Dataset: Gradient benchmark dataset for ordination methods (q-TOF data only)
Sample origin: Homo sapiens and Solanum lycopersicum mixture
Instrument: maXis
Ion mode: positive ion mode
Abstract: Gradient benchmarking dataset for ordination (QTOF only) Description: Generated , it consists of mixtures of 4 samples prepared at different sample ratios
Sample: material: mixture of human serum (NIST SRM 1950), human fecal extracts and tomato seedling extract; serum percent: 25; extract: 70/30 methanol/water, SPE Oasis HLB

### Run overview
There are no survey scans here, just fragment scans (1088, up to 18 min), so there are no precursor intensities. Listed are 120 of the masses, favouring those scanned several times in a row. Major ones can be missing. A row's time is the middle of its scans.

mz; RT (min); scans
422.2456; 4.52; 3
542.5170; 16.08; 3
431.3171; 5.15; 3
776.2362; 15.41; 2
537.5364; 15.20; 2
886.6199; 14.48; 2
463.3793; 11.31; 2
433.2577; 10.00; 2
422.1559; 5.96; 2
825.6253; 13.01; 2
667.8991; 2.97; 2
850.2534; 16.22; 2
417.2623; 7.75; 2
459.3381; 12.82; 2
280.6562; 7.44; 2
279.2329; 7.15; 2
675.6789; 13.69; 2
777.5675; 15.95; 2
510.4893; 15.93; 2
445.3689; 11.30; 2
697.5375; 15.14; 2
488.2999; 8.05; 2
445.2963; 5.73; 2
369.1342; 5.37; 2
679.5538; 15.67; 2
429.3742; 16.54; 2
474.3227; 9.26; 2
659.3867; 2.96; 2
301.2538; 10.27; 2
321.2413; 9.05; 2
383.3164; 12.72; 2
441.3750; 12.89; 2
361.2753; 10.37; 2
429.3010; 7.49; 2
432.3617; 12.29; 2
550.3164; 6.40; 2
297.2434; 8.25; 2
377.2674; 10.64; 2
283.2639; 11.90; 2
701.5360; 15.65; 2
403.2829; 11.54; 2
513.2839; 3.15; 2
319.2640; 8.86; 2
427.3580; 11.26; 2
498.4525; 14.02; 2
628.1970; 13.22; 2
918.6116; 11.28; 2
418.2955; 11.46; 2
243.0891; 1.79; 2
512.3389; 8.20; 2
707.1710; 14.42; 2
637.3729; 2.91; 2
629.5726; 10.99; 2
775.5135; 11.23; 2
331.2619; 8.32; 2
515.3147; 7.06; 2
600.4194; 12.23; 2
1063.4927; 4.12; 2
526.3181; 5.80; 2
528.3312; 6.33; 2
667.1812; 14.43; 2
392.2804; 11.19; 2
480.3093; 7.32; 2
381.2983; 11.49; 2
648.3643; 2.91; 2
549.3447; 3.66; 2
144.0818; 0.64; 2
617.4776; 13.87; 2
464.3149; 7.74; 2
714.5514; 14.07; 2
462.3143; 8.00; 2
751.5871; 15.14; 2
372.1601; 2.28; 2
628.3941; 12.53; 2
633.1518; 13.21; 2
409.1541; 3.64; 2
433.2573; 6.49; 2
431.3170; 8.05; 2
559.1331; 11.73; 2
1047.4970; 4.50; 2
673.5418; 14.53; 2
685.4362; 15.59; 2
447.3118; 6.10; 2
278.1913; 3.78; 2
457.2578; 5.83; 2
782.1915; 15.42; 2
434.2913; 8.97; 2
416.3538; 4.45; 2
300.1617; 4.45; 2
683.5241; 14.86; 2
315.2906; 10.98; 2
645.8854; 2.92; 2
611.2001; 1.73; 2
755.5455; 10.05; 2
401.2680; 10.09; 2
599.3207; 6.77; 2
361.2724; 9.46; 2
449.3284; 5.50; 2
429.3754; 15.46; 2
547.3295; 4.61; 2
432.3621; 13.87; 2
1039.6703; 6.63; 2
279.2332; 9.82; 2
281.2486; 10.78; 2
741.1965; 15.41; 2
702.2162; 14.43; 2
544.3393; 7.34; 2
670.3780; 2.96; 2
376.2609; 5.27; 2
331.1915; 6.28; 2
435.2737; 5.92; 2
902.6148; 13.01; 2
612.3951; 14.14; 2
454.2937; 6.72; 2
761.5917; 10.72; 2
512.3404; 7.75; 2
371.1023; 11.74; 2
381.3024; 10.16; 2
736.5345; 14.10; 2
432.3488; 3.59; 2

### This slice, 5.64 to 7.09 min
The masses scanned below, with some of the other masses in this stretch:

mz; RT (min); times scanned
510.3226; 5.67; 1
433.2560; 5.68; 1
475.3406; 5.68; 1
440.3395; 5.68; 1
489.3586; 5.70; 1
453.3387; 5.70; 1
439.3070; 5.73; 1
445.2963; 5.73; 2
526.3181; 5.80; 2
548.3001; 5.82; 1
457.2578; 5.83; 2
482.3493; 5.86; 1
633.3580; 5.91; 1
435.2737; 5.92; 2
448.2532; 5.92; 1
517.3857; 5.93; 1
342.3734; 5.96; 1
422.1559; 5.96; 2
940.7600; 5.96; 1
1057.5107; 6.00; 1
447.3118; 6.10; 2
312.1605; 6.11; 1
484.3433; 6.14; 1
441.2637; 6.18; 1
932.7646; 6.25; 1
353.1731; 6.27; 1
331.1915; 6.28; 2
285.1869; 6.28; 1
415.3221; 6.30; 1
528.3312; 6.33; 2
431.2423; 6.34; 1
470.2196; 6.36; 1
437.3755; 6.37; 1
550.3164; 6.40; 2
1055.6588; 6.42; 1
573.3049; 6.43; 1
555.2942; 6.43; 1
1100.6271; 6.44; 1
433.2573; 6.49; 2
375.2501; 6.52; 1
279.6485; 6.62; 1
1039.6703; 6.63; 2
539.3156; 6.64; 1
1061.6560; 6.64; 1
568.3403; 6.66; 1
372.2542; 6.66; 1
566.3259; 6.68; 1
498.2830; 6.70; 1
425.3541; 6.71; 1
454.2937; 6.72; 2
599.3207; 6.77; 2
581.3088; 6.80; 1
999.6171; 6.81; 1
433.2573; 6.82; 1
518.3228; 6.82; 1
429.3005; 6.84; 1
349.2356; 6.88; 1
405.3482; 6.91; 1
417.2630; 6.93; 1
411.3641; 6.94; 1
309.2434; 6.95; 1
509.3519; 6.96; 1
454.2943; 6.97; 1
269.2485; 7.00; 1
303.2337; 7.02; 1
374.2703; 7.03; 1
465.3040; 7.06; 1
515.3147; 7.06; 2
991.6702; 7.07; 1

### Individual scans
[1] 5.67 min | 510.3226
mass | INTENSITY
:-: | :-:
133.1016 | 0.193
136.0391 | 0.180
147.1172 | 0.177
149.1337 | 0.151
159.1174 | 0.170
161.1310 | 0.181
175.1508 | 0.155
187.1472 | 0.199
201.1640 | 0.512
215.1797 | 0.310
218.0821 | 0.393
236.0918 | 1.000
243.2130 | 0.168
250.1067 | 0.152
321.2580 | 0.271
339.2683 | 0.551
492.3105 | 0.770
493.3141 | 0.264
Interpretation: Tentative composition C31H44NO5+. Estimated probability 0.70.
Chance of each structure for C31H45NO6 [M+H-H2O]+:
- CC(CCC(=O)Nc1ccc(O)c(C(=O)O)c1)C1CCC2C3CCC4CC(O)CCC4(C)C3CC(O)C12C (in silico): 0.20
- other: 0.80
Fragment ions:
- 492.3105 C31H42NO4+ (loss of H2O)
- 339.2683 C24H35O+
- 321.2580 C24H33+
- 250.1067 C13H16NO4+
- 236.0918 C12H14NO4+
- 218.0821 C12H12NO3+
- 215.1797 C16H23+
- 201.1640 C15H21+
- 187.1472 C14H19+
- 159.1174 C12H15+
- 147.1172 C11H15+
- 136.0391 C7H6NO2+
- 133.1016 C10H13+

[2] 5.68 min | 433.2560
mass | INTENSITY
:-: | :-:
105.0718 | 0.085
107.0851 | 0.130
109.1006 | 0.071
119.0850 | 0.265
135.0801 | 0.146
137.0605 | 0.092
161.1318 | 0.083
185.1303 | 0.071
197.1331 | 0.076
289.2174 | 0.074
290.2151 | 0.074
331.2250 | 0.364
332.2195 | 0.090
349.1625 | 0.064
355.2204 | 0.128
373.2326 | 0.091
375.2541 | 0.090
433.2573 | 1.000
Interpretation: Tentative composition C23H38NaO6+. A better scan would help confirm this. Estimated probability 0.74.
Fragment ions:
- 433.2573 precursor
- 375.2541 C23H35O4+
- 349.1625 C17H26NaO6+ (loss of C6H12)
- 331.2250 C19H32NaO3+
- 289.2174 C19H29O2+
- 197.1331 C15H17+
- 161.1318 C12H17+
- 137.0605 C8H9O2+
- 135.0801 C9H11O+
- 119.0850 C9H11+
- 109.1006 C8H13+
- 107.0851 C8H11+

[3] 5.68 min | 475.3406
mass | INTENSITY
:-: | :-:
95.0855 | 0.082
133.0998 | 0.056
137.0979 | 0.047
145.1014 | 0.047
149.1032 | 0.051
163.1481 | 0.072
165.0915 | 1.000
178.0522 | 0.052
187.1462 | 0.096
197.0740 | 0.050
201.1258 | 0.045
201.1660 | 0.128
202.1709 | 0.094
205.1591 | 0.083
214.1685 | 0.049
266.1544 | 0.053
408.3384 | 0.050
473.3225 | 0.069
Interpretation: Tentative composition C29H47O5+. A better scan would help confirm this. Estimated probability 0.75.
Fragment ions:
- 205.1591 C14H21O+
- 165.0915 C10H13O2+
- 163.1481 C12H19+
- 145.1014 C11H13+
- 95.0855 C7H11+

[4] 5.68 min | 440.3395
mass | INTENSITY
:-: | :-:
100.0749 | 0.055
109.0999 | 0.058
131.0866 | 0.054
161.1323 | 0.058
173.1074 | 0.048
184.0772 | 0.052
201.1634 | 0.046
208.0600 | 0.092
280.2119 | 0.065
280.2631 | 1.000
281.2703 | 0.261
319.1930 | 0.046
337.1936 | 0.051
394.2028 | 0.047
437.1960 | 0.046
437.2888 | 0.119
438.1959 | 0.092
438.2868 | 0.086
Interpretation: Tentative composition C25H46NO5+. Estimated probability 0.56.
Fragment ions:
- 280.2631 C18H34NO+
- 280.2119 C13H30NO5+
- 201.1634 C15H21+
- 161.1323 C12H17+
- 100.0749 C5H10NO+

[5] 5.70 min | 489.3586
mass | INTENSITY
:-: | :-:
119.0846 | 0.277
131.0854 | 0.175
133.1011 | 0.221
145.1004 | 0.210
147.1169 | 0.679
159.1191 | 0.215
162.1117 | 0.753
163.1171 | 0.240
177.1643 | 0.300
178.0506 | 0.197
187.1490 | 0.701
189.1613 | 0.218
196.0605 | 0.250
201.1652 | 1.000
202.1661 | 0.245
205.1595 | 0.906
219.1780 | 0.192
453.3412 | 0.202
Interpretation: Ion formula C30H49O5+; adduct and structure open. A better scan would help confirm this.

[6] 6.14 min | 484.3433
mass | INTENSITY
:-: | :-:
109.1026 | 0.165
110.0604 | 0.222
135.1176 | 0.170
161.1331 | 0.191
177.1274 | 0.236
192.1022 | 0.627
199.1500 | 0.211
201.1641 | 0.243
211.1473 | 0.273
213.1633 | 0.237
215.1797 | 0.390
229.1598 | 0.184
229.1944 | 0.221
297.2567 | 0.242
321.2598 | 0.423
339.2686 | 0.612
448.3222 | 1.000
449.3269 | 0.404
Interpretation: C30H46NO4+; most likely C30H45NO4 as [M+H]+. No structure assigned. Estimated probability 0.96. Likely class: Steroids and steroid derivatives.
Chance of each structure for C30H45NO4 [M+H]+:
- CC(CCC(=O)Nc1ccccc1O)C1CCC2C3CCC4CC(O)CCC4(C)C3CC(O)C12C (in silico): 0.13
- other: 0.87
Fragment ions:
- 448.3222 C30H42NO2+ (loss of 2 H2O)
- 339.2686 C24H35O+
- 297.2567 C22H33+
- 229.1944 C17H25+
- 229.1598 C16H21O+
- 215.1797 C16H23+
- 213.1633 C16H21+
- 211.1473 C16H19+
- 201.1641 C15H21+
- 192.1022 C11H14NO2+
- 177.1274 C12H17O+
- 161.1331 C12H17+
- 135.1176 C10H15+
- 110.0604 C6H8NO+

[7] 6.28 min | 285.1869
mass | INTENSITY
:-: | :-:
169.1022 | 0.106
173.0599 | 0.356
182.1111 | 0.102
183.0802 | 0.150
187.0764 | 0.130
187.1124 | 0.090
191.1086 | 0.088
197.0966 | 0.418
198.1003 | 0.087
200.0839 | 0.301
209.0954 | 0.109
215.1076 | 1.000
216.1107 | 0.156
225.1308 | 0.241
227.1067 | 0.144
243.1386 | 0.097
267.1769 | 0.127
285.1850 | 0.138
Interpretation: Ion formula C19H25O2+; adduct and structure open. Estimated probability 1.00.
Fragment ions:
- 285.1850 precursor
- 243.1386 C16H19O2+ (loss of C3H6)
- 227.1067 C15H15O2+ (loss of C4H10)
- 215.1076 C14H15O2+ (loss of C5H10)
- 200.0839 C13H12O2+•
- 197.0966 C14H13O+ (loss of C5H12O)
- 187.1124 C13H15O+ (loss of C6H10O)
- 187.0764 C12H11O2+ (loss of C7H14)
- 183.0802 C13H11O+
- 173.0599 C11H9O2+

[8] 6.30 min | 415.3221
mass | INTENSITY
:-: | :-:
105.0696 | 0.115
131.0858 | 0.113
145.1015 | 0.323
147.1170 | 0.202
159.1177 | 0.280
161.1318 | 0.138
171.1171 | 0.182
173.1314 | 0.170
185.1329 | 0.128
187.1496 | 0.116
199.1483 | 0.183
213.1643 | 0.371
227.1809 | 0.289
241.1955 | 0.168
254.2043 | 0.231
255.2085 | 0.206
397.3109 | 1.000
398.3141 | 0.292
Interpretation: Putatively trihydroxycholestanoic acid (C27H46O5, [M+H-2H2O]+): CC(CCCC(C)C1CCC2C3C(O)CC4CC(O)CCC4(C)C3CC(O)C12C)C(=O)O. Compound class: Steroids and steroid derivatives.
Fragment ions:
- 397.3109 C27H41O2+ (loss of H2O)
- 254.2043 C19H26+•
- 241.1955 C18H25+
- 213.1643 C16H21+
- 199.1483 C15H19+
- 185.1329 C14H17+
- 171.1171 C13H15+
- 161.1318 C12H17+
- 159.1177 C12H15+
- 147.1170 C11H15+
- 145.1015 C11H13+
- 131.0858 C10H11+
- 105.0696 C8H9+

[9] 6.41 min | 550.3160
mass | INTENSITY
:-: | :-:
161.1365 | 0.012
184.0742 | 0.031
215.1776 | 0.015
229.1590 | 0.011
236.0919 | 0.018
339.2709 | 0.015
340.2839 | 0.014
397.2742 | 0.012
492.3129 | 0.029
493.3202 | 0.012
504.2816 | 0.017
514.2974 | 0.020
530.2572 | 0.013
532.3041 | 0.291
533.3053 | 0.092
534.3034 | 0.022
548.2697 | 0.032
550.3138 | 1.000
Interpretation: C31H45NNaO6+; most likely C31H45NO6 as [M+Na]+. No structure assigned. Estimated probability 0.93. Likely class: Steroids and steroid derivatives.
Chance of each structure for C31H45NO6 [M+Na]+:
- CC(CCC(=O)Nc1ccc(O)c(C(=O)O)c1)C1CCC2C3C(O)CC4CC(O)CCC4(C)C3CCC12C: 0.11
- CC(CCC(=O)Nc1ccc(O)c(C(=O)O)c1)C1CCC2C3CCC4CC(O)CCC4(C)C3CC(O)C12C (in silico): 0.11
- CC(CCC(=O)c1ccc(O)c(C(=O)O)c1N)C1CCC2C3C(O)CC4CC(O)CCC4(C)C3CCC12C: 0.03
- other: 0.75
Fragment ions:
- 550.3138 precursor
- 532.3041 C31H43NNaO5+ (loss of H2O)
- 492.3129 C31H42NO4+
- 397.2742 C26H37O3+
- 236.0919 C12H14NO4+

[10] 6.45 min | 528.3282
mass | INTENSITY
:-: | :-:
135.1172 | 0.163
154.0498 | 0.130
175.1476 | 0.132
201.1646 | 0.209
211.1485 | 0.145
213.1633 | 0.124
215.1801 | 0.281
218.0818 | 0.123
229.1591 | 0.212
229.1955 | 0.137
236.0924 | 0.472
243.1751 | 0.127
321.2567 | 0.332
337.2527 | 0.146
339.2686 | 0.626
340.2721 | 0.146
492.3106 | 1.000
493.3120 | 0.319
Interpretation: Small ions: 135.1172 C10H15+.

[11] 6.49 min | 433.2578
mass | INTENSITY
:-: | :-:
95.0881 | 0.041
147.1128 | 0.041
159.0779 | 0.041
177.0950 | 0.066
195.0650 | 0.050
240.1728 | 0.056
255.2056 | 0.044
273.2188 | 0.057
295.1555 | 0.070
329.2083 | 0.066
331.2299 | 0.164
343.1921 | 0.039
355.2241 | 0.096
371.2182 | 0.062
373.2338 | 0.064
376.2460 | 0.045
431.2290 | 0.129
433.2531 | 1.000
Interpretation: Mass differences fit C2H4O2 to 373.2338. Small ions: 147.1128 C6H15N2O2+.

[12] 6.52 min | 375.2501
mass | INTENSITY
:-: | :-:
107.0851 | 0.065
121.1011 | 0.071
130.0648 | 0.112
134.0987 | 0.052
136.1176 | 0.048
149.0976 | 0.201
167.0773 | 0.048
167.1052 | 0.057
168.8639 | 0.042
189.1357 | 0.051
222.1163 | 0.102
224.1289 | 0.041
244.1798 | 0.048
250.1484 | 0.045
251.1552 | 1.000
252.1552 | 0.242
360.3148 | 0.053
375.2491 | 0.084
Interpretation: Tentative composition C21H36NaO4+. This ion alone may not settle the call. Some main peaks are unassigned, so the spectrum may be mixed.

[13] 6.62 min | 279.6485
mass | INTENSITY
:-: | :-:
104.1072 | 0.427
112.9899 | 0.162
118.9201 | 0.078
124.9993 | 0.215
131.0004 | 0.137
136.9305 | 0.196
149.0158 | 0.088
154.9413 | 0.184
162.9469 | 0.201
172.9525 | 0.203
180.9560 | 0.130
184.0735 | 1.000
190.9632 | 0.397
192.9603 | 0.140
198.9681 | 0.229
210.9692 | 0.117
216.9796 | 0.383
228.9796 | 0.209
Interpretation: No confident match or formula.

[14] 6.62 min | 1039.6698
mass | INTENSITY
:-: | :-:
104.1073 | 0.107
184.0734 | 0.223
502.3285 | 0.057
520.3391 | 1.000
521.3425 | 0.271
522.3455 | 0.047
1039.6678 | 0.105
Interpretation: Tentative composition C52H101N2O14P2+. Some main peaks are unassigned, so the spectrum may be mixed.

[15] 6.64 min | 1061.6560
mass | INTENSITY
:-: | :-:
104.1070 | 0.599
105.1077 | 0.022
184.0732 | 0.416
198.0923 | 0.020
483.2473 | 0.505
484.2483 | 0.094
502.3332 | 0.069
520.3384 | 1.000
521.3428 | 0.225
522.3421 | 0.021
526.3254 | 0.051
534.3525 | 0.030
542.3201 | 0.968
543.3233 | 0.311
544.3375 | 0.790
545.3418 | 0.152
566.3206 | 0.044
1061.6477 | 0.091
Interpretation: Tentative composition C52H100N2NaO14P2+. Some main peaks are unassigned, so the spectrum may be mixed.

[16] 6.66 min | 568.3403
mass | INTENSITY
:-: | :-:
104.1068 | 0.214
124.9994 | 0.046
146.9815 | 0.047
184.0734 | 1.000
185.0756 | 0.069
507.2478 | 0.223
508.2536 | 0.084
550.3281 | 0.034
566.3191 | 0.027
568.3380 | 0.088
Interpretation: Tentatively the lipid LPC 22:6 (C30H50NO7P, [M+H]+). Estimated probability 0.63.
Fragment ions:
- 568.3380 precursor
- 184.0734 C5H15NO4P+
- 124.9994 C2H6O4P+
- 104.1068 C5H14NO+

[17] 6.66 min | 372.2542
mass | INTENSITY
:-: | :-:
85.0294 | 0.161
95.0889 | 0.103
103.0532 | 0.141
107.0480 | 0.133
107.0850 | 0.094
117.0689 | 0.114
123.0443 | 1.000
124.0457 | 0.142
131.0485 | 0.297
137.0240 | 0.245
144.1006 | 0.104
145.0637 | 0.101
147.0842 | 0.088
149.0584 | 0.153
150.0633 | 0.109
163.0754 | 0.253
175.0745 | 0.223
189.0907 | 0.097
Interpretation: Tentative composition C23H34NO3+. A better scan would help confirm this. Estimated probability 0.75.
Fragment ions:
- 189.0907 C12H13O2+
- 175.0745 C11H11O2+
- 163.0754 C10H11O2+
- 137.0240 C7H5O3+
- 131.0485 C9H7O+
- 123.0443 C7H7O2+
- 107.0850 C8H11+
- 85.0294 C4H5O2+

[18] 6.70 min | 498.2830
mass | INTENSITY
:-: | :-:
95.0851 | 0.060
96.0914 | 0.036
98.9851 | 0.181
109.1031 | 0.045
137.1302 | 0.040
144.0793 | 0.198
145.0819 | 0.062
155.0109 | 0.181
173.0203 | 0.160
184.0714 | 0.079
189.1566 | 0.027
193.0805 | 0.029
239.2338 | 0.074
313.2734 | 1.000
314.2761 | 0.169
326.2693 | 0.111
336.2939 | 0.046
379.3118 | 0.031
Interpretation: Tentatively the lipid LPS 16:0 (C22H44NO9P, [M+H]+). A better scan would help confirm this. Estimated probability 0.69.
Fragment ions:
- 326.2693 C19H36NO3+
- 313.2734 C19H37O3+
- 173.0203 C3H10O6P+
- 155.0109 C3H8O5P+
- 98.9851 H4O4P+
- 95.0851 C7H11+

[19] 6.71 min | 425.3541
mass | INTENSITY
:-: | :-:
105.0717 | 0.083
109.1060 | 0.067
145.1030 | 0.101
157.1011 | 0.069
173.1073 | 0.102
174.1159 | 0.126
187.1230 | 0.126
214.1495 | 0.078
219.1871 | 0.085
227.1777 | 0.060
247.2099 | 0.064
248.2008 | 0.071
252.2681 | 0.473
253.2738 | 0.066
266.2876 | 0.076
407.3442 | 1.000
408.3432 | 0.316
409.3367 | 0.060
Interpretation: Tentative composition C28H45N2O+. Estimated probability 0.54.
Fragment ions:
- 407.3442 C28H43N2+ (loss of H2O)
- 252.2681 C17H34N+
- 248.2008 C16H26NO+
- 187.1230 C12H15N2+
- 174.1159 C11H14N2+•
- 173.1073 C11H13N2+
- 157.1011 C12H13+

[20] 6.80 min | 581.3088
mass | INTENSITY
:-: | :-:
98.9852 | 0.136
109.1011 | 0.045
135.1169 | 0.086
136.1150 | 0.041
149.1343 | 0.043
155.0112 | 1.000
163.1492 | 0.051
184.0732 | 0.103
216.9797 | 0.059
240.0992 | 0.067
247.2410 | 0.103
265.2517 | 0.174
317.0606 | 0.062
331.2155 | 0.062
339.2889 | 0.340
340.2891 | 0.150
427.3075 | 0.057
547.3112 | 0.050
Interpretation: C27H50O11P+; most likely C27H51O12P as [M+H-H2O]+. No structure assigned. Estimated probability 0.89. Likely class: Glycerophospholipids. A better scan would help confirm this.
Fragment ions:
- 427.3075 C24H43O6+
- 339.2889 C21H39O3+
- 265.2517 C18H33O+
- 247.2410 C18H31+
- 155.0112 C3H8O5P+
- 135.1169 C10H15+
- 109.1011 C8H13+

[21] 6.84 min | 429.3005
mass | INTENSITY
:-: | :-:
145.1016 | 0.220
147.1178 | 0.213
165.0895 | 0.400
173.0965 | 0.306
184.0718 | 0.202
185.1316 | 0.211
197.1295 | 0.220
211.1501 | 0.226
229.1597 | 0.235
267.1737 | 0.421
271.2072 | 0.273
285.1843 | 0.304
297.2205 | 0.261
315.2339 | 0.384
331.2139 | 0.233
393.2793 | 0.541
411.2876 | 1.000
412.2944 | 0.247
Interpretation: Tentative composition C27H41O4+.

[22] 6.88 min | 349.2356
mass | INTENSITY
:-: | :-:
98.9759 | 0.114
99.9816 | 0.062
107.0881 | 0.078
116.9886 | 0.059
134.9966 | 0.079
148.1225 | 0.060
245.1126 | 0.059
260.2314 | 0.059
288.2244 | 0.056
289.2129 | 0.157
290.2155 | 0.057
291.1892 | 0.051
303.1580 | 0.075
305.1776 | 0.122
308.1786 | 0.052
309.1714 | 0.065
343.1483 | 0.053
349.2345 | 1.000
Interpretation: Ion formula C19H34NaO4+; adduct and structure open. This ion alone may not settle the call.

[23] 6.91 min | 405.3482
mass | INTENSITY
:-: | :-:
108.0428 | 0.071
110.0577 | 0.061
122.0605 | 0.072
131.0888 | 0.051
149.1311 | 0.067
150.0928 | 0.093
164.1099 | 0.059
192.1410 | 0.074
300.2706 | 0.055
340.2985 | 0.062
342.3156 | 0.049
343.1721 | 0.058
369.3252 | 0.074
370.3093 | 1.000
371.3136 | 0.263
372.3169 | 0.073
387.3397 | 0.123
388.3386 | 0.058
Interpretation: Ion formula C25H45N2O2+; adduct and structure open. Estimated probability 0.94.
Chance of each structure for C25H41NO2 [M+NH4]+:
- CNC(=O)CCC(C)C1CCC2C3CC=C4CC(O)CCC4(C)C3CCC12C: 0.06
- CCC1C(O)C2C3CCC(C(C)CC#N)C3(C)CCC2C2(C)CCC(O)CC12: 0.06
- other: 0.88
Fragment ions:
- 370.3093 C25H40NO+ (loss of H2O + NH3)
- 369.3252 C25H41N2+ (loss of 2 H2O)
- 342.3156 C24H40N+ (loss of CH5NO2)
- 340.2985 C24H38N+
- 122.0605 C7H8NO+

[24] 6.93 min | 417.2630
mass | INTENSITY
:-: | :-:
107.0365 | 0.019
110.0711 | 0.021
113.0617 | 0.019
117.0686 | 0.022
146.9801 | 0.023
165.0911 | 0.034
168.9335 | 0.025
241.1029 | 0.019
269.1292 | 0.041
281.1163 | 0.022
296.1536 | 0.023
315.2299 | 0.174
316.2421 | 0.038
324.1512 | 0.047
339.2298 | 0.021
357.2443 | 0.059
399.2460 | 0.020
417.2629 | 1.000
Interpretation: Tentative composition C23H38NaO5+. A better scan would help confirm this.

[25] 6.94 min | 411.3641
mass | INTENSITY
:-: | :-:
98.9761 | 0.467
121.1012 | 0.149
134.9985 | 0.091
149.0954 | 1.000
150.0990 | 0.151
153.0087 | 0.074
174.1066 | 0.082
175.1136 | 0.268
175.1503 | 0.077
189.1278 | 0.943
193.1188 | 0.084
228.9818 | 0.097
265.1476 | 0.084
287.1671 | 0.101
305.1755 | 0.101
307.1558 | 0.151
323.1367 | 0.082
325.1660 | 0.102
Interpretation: Tentative composition C29H47O+. Estimated probability 0.76.
Chance of each structure for C29H46O [M+H]+:
- CC(C)=CCCC(C)CCCC(C)=CCCC1(C)CCc2cc(C)c(C)c(C)c2O1: 0.15
- Stigmasta-4,6-dien-3-one, CCC(CCC(C)C1CCC2C3C=CC4=CC(=O)CCC4(C)C3CCC12C)C(C)C: 0.10
- CCC1=CC2=CC(=O)CCC2(C)C2CCC3(C)C(C(C)CCCC(C)C)CCC3C12: 0.05
- other: 0.70
Fragment ions:
- 189.1278 C13H17O+
- 149.0954 C10H13O+
- 121.1012 C9H13+

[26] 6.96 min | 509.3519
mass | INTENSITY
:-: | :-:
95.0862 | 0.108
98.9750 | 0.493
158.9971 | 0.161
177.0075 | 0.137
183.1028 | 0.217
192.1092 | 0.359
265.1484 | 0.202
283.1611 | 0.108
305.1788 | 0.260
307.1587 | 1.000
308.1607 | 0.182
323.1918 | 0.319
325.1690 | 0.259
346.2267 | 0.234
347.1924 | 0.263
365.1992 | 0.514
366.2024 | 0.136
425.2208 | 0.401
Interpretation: Small ions: 95.0862 C7H11+.

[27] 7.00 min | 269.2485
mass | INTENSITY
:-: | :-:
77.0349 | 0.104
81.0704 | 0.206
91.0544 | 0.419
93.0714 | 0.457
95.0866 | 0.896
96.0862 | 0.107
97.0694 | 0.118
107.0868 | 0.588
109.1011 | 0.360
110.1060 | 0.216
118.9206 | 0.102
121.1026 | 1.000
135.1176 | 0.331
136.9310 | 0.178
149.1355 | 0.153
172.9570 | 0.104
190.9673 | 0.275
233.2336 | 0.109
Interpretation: Ion formula C17H33O2+; adduct and structure open. A better scan would help confirm this.

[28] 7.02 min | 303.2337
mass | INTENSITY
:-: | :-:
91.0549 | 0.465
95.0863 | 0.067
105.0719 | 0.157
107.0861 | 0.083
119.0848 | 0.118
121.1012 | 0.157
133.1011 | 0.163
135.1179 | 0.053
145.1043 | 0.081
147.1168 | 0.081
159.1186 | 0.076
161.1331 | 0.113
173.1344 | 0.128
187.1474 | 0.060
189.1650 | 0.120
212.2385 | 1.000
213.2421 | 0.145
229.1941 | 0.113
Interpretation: Ion formula C20H31O2+; adduct and structure open. Some main peaks are unassigned, so the spectrum may be mixed.

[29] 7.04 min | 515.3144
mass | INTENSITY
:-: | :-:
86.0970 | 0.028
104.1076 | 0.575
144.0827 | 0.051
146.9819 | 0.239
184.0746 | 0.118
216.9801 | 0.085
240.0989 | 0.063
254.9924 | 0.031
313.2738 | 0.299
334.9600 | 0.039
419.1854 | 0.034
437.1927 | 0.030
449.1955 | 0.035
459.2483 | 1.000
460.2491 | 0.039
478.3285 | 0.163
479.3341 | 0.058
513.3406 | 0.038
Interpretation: Mass differences fit C4H8 to 459.2483. Small ions: 104.1076 C5H14NO+. Often a marker: 104.1076 (choline); isomers are possible.

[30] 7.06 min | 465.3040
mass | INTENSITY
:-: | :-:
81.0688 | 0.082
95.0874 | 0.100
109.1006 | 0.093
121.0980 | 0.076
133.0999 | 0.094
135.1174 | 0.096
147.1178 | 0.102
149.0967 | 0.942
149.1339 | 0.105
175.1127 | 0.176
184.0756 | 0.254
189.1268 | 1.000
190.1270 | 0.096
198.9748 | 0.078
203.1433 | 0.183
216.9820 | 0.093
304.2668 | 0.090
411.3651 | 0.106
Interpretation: Small ions: 149.0967 C10H13O+, 135.1174 C10H15+, 109.1006 C8H13+.

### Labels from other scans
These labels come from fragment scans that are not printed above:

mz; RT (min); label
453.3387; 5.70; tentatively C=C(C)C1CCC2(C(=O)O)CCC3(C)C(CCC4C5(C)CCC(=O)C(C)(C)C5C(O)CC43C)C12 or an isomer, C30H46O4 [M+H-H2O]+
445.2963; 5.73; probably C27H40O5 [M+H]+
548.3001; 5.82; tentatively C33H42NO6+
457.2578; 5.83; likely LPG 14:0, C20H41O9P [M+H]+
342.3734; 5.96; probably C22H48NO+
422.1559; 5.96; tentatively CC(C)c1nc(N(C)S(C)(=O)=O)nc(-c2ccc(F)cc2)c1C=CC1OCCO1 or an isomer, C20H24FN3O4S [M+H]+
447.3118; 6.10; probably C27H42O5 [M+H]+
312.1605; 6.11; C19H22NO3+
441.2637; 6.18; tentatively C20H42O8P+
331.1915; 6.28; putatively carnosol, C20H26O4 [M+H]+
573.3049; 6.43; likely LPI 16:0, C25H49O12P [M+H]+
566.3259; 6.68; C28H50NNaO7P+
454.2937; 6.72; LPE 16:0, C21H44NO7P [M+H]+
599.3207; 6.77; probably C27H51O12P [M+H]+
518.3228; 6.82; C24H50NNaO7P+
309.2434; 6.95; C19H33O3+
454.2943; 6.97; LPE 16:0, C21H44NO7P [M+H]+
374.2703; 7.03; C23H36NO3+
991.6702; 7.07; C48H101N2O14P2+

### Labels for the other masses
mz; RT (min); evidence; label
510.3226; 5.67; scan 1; tentatively C31H44NO5+
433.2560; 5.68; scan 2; tentatively C23H38NaO6+
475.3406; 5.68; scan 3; tentatively C29H47O5+
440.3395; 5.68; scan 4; tentatively C25H46NO5+
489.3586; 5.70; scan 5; probably C30H49O5+
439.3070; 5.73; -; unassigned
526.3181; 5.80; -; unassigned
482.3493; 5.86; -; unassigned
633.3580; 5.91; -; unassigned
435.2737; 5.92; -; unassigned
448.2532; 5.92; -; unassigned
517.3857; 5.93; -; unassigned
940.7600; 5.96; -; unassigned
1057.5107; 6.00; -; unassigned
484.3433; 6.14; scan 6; probably C30H45NO4 [M+H]+
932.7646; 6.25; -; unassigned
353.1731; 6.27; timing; probably [M+Na]+ of the molecule that gives 331.1915 (putatively carnosol)
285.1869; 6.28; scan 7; C19H25O2+
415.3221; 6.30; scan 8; putatively trihydroxycholestanoic acid, C27H46O5 [M+H-2H2O]+
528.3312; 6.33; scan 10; unassigned
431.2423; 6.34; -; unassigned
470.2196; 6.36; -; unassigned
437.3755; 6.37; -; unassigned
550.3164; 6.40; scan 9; probably C31H45NO6 [M+Na]+
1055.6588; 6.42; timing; probably [2M+H]+ of the molecule that gives 550.3164 (C31H45NO6)
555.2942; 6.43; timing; probably [M+H-H2O]+ of the molecule that gives 573.3049 (likely LPI 16:0)
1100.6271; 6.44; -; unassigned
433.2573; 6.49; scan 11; unassigned
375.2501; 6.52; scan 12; tentatively C21H36NaO4+ (the spectrum may be mixed)
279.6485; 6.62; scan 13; unassigned
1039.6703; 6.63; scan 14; tentatively C52H101N2O14P2+ (the spectrum may be mixed)
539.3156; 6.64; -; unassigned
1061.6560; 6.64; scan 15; tentatively C52H100N2NaO14P2+ (the spectrum may be mixed)
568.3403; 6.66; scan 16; tentatively LPC 22:6, C30H50NO7P [M+H]+
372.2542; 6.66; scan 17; tentatively C23H34NO3+
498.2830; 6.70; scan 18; tentatively LPS 16:0, C22H44NO9P [M+H]+
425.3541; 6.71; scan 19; tentatively C28H45N2O+
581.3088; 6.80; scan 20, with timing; probably [M+H-H2O]+ of the molecule that gives 599.3207 (C27H51O12P)
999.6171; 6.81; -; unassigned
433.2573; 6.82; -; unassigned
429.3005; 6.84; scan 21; tentatively C27H41O4+
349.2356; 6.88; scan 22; probably C19H34NaO4+
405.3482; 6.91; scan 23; C25H45N2O2+
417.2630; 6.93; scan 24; tentatively C23H38NaO5+
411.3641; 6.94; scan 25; tentatively C29H47O+
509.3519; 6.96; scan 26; unassigned
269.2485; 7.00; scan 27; probably C17H33O2+
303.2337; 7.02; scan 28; probably C20H31O2+ (the spectrum may be mixed)
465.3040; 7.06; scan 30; unassigned
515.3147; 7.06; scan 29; unassigned

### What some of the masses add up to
- At 6.28 min, 2 masses probably come from one molecule, putatively carnosol (C20H26O4): 331.1915 [M+H]+ and 353.1731 [M+Na]+.
- At 6.40 min, 2 masses probably come from one molecule, C31H45NO6: 550.3164 [M+Na]+ and 1055.6588 [2M+H]+.
- At 6.43 min, 2 masses probably come from one molecule, likely LPI 16:0 (C25H49O12P): 573.3049 [M+H]+ and 555.2942 [M+H-H2O]+.
- At 6.77 min, 2 masses probably come from one molecule, C27H51O12P: 599.3207 [M+H]+ and 581.3088 [M+H-H2O]+.